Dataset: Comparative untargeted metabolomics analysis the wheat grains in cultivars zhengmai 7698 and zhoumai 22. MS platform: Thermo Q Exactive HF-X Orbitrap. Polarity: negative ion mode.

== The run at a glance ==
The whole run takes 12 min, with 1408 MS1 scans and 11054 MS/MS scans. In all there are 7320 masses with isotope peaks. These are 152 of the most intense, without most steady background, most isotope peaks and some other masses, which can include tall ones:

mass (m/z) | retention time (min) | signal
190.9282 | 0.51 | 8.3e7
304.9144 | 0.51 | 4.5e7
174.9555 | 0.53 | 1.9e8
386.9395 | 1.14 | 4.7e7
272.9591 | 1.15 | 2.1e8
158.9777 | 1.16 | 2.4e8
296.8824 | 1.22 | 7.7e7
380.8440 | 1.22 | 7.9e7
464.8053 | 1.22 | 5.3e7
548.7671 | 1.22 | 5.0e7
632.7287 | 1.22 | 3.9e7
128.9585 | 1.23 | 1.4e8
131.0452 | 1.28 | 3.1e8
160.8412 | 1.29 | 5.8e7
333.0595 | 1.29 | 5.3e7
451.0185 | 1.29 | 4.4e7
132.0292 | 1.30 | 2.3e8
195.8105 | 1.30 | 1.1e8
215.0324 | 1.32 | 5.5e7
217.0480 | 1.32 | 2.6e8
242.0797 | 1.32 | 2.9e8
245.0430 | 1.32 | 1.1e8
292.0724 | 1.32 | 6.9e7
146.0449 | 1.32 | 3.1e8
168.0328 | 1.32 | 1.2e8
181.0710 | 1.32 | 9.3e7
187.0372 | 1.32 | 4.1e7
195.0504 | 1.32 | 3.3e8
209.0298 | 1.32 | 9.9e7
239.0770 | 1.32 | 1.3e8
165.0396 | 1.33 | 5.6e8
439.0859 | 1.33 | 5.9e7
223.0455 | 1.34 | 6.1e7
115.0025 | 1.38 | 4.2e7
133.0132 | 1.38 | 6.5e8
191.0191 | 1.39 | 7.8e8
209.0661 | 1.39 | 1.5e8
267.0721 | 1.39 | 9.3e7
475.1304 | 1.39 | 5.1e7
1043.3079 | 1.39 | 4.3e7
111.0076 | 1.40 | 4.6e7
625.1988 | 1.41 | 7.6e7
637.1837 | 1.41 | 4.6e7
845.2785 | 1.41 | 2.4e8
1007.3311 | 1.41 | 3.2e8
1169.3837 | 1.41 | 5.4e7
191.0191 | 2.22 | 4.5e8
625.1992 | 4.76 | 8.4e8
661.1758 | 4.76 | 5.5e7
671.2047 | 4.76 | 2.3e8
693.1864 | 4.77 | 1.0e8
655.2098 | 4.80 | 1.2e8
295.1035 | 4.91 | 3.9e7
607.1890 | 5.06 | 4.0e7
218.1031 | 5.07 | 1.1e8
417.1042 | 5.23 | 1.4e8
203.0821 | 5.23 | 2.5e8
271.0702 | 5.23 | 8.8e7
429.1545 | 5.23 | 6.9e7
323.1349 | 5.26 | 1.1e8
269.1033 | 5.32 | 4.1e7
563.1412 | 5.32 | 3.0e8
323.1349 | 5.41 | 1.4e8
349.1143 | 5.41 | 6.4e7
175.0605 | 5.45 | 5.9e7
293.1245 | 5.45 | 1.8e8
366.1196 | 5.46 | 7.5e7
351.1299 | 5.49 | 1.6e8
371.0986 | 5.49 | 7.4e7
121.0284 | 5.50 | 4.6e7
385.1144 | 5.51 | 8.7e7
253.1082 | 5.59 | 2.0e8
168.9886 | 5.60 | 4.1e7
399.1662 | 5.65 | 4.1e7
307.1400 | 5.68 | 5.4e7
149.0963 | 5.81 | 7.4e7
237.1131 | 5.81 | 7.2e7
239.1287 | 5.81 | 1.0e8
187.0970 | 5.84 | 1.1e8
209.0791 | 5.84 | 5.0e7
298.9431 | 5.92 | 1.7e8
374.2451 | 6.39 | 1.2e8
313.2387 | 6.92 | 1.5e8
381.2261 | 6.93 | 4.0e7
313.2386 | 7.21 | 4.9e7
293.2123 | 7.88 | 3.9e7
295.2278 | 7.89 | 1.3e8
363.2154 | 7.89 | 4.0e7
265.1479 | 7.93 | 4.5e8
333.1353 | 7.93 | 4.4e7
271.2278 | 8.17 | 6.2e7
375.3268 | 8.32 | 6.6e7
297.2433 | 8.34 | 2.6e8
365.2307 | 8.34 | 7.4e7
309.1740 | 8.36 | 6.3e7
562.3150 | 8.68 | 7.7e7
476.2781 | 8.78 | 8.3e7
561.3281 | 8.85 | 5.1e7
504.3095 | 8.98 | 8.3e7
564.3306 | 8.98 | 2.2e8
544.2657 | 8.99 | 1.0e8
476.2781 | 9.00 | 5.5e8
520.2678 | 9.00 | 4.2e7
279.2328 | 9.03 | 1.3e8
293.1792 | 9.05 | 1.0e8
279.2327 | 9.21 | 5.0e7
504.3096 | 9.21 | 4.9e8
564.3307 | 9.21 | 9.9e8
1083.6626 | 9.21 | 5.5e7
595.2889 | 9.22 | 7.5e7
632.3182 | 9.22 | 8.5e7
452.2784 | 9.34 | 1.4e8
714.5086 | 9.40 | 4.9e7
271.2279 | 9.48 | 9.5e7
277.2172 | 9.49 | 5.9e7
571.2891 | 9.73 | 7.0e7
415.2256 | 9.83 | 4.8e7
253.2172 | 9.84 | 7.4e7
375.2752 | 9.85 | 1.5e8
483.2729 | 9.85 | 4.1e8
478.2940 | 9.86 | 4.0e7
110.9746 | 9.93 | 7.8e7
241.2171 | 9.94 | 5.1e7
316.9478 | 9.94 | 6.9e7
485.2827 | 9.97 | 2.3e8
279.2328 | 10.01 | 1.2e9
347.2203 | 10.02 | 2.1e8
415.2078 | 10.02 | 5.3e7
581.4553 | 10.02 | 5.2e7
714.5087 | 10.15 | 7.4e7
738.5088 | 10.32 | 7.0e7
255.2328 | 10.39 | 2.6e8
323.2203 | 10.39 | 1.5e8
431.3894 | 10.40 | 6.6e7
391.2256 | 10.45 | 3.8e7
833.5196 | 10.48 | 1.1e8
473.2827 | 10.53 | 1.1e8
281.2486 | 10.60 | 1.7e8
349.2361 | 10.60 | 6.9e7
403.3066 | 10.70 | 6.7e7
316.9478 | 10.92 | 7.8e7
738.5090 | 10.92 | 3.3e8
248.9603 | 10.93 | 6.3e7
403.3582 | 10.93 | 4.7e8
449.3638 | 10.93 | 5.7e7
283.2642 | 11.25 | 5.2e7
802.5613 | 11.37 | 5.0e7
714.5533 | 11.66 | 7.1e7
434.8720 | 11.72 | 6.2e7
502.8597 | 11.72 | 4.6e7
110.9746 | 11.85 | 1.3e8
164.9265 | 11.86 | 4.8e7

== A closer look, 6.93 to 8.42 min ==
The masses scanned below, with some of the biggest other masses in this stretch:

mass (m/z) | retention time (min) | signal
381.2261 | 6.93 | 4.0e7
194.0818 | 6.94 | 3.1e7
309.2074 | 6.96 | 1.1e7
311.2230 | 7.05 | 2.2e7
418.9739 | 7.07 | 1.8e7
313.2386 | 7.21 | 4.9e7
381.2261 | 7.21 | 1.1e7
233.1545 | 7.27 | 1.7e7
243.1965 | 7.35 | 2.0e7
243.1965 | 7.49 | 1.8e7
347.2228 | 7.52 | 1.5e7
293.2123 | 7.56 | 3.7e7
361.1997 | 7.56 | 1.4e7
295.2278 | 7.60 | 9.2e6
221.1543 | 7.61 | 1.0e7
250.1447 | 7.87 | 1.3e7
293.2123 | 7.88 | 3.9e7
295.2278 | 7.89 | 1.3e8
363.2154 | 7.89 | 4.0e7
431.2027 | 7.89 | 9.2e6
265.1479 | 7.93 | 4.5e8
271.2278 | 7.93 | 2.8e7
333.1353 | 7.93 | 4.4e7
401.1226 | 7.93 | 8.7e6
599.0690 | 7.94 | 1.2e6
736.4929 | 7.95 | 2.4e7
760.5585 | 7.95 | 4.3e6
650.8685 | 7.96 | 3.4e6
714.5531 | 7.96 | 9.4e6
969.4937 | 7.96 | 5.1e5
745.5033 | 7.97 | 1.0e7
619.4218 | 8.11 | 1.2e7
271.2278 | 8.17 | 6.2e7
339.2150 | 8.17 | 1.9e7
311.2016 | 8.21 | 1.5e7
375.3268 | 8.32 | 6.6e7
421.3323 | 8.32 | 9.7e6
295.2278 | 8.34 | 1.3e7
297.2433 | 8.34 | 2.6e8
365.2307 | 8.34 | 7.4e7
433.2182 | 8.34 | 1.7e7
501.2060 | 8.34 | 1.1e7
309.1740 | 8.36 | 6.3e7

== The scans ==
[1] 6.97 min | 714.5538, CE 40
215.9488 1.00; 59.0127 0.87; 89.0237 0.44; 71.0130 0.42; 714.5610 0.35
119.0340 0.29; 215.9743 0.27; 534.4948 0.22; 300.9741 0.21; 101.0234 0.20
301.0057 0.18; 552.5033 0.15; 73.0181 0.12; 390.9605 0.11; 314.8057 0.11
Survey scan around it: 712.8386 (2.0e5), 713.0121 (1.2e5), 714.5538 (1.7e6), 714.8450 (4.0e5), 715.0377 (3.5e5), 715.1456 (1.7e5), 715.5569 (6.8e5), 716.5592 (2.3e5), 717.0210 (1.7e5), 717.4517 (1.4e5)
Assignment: Best ion formula, uncertain: C40H76NO9-.

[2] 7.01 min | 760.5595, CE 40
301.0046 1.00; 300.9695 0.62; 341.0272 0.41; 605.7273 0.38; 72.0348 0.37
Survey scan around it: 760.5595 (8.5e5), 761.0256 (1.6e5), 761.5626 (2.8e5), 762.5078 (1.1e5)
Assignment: Best ion formula, uncertain: C41H78NO11-. Another ion of the same compound would help confirm this.

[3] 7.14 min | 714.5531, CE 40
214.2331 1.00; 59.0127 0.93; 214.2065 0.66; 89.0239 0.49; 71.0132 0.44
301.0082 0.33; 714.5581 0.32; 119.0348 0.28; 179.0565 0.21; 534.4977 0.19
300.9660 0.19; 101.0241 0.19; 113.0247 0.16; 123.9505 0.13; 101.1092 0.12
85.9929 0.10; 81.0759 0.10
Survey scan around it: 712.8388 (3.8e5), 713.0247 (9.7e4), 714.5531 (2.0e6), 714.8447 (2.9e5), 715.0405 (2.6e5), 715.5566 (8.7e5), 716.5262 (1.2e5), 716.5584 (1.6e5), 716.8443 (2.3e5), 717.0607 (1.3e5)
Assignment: The ion is C40H76NO9-. This scan alone may not settle the call.

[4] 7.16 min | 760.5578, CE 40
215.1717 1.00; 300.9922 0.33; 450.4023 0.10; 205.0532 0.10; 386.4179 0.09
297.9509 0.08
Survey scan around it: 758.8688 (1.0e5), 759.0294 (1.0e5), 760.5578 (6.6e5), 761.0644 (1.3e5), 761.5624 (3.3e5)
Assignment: Best ion formula, uncertain: C41H78NO11-. Another ion of the same compound would help confirm this. Some main peaks are unassigned, so the spectrum may be mixed.

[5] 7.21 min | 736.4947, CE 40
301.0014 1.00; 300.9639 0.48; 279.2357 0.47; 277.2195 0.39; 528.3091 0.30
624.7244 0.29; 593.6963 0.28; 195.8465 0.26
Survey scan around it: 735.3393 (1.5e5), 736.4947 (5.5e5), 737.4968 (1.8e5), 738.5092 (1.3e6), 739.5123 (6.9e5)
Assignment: Best ion formula, uncertain: C41H71NO8P-. This scan alone may not settle the call.

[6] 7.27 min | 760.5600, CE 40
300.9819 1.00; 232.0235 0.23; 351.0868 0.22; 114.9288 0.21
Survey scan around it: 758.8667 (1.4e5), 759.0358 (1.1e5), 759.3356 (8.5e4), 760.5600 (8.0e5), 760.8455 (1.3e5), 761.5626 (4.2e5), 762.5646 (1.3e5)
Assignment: Best ion formula, uncertain: C41H78NO11-. Another ion of the same compound would help confirm this.

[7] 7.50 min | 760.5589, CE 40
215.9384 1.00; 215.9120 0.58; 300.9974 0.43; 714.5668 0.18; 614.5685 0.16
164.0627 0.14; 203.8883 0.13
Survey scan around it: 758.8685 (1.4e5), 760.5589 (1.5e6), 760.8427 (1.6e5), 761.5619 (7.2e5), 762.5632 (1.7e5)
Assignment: The ion is C41H78NO11-. Another ion of the same compound would help confirm this. Some main peaks are unassigned, so the spectrum may be mixed.

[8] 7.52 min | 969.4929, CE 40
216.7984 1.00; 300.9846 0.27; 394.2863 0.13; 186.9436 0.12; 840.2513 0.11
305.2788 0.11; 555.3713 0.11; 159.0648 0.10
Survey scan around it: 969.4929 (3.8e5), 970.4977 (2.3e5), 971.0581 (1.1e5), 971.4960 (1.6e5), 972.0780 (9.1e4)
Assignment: Best ion formula, uncertain: C47H77F3O15P-. Another ion of the same compound would help confirm this. Some main peaks are unassigned, so the spectrum may be mixed.

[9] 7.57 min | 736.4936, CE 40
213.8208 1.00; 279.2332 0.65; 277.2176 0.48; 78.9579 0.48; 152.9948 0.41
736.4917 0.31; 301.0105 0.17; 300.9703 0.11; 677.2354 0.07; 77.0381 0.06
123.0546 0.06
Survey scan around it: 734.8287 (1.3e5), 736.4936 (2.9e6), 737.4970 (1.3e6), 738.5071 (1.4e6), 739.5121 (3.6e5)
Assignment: Best ion formula, uncertain: C41H71NO8P-. This scan alone may not settle the call.

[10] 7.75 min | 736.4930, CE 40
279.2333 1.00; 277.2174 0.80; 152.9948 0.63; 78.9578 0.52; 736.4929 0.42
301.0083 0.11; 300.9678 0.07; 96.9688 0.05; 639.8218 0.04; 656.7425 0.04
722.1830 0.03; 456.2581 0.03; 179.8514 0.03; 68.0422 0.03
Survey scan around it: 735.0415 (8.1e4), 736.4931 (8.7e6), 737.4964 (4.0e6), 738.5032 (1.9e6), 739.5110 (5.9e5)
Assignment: Best ion formula, uncertain: C41H71NO8P-. This scan alone may not settle the call.

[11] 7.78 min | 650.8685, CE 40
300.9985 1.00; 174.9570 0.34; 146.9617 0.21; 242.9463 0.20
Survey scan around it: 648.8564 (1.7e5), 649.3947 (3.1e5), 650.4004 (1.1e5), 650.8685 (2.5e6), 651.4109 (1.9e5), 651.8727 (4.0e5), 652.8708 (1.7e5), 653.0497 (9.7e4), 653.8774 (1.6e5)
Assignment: Reads as inorganic or metal-containing ion. This scan alone may not settle the call. Confidence 0.78.

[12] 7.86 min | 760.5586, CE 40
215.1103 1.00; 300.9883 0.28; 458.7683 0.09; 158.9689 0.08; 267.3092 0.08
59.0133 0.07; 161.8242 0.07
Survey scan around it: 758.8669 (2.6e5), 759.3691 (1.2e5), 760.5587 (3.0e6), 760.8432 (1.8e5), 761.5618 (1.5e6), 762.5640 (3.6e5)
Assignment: The ion is C41H78NO11-. Another ion of the same compound would help confirm this. Some main peaks are unassigned, so the spectrum may be mixed.

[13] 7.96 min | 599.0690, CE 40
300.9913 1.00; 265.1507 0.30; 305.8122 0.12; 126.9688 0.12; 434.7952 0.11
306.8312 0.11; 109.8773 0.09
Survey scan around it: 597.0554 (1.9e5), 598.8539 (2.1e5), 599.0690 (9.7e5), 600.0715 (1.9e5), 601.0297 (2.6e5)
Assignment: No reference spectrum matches. Tentative formulas, best first: C19H25N2O16P2-, score 0.13.

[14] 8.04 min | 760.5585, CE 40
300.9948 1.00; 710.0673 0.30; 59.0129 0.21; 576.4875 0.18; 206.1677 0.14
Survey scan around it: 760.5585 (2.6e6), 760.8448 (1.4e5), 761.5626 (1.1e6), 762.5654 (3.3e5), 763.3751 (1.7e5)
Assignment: Best ion formula, uncertain: C41H78NO11-. Another ion of the same compound would help confirm this. Some main peaks are unassigned, so the spectrum may be mixed.

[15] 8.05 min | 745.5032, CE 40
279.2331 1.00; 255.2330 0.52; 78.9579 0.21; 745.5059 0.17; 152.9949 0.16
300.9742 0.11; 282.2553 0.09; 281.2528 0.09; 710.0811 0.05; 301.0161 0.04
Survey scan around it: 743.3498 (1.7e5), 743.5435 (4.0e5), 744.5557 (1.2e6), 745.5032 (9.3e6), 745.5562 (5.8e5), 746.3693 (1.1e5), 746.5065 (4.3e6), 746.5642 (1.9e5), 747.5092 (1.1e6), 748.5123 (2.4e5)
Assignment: The ion is C40H74O10P-.

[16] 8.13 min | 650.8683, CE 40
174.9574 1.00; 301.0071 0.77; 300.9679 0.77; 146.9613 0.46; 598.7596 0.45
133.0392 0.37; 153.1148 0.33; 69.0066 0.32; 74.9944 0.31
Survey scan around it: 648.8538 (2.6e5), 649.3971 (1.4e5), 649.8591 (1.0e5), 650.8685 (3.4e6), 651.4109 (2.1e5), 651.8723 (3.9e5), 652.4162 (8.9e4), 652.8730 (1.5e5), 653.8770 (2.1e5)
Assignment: Reads as inorganic or metal-containing ion. This scan alone may not settle the call. Confidence 0.78.

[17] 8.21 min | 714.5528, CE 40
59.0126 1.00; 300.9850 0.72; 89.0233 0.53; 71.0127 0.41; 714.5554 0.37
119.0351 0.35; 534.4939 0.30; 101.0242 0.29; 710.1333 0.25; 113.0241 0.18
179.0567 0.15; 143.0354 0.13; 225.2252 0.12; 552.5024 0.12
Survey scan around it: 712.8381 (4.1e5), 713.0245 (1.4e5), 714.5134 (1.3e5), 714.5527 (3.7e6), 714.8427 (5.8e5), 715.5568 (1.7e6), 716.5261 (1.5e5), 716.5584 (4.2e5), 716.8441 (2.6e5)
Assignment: Probably HexCer 34:1;O3, C40H77NO9, as [M-H]-. This scan alone may not settle the call. Confidence 0.73.
Annotated peaks: 59.0126 = C2H3O2- | 71.0127 = C3H3O2- | 89.0233 = C3H5O3- | 101.0242 = C4H5O3- | 113.0241 = C5H5O3- | 119.0351 = C4H7O4- | 179.0567 = C9H9NO3-• | 714.5554 = precursor

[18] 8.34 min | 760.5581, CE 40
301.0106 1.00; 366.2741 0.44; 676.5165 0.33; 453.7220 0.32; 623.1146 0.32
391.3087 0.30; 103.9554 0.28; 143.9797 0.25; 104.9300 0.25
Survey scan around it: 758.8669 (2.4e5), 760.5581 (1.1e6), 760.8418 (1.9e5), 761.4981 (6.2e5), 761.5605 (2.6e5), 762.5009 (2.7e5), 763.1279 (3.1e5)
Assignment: Comes out with scan 17, and together they fit one molecule, C40H77NO9, as [M-H]- there and [M+HCOO]- here. So this ion is probably C41H78NO11-.

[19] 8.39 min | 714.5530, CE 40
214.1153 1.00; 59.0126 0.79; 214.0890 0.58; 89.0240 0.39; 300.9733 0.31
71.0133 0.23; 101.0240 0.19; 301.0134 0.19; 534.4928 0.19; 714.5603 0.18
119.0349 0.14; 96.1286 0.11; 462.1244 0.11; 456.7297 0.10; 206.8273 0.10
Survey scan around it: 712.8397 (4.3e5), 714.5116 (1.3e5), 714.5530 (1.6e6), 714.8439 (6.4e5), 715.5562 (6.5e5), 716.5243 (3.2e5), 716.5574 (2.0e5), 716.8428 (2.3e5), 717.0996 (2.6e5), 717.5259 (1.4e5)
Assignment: Best ion formula, uncertain: C40H76NO9-.

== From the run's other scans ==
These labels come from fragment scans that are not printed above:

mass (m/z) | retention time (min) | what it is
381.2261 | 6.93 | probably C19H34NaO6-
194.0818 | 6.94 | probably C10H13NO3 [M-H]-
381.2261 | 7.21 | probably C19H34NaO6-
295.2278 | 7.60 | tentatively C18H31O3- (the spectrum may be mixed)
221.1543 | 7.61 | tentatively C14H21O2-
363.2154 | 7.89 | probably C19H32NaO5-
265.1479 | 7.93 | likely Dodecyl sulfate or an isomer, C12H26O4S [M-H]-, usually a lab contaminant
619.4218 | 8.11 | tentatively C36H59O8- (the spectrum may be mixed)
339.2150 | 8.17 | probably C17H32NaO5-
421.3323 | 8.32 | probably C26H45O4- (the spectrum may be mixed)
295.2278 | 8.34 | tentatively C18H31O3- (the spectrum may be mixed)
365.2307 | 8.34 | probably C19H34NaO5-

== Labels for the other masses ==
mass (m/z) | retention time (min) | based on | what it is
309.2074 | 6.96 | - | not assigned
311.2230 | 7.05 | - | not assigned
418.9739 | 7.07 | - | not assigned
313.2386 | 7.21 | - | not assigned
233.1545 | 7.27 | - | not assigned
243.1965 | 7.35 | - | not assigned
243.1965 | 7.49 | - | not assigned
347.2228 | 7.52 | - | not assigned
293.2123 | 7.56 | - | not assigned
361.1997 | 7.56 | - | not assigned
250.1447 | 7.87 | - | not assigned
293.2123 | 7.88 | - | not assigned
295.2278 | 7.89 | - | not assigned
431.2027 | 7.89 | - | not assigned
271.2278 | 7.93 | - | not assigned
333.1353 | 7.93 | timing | probably [M-H+HCOONa]- of the molecule that gives 265.1479 (likely Dodecyl sulfate or an isomer), usually a lab contaminant
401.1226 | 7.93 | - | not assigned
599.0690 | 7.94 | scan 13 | not assigned
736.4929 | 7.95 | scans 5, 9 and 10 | tentatively C41H71NO8P-
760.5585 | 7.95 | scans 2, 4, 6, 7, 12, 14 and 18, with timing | probably [M+HCOO]- of the molecule that gives 714.5531 (likely HexCer 34:1;O3)
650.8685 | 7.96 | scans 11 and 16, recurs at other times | probably an inorganic or metal-containing ion (perhaps background, or a peak's tail)
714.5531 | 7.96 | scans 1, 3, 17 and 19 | likely HexCer 34:1;O3, C40H77NO9 [M-H]-
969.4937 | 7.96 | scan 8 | tentatively C47H77F3O15P- (the spectrum may be mixed)
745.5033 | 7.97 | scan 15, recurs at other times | probably C40H74O10P- (perhaps background, or a peak's tail)
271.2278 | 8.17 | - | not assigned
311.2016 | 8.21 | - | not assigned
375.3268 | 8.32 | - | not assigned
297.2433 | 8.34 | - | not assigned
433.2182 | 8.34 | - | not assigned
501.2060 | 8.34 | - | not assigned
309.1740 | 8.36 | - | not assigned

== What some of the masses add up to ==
- At 7.93 min, 2 masses probably come from one molecule, likely Dodecyl sulfate or an isomer (C12H26O4S), usually a lab contaminant: 265.1479 [M-H]- and 333.1353 [M-H+HCOONa]-.
- At 7.96 min, 2 masses probably come from one molecule, likely HexCer 34:1;O3 (C40H77NO9): 714.5531 [M-H]- and 760.5585 [M+HCOO]-.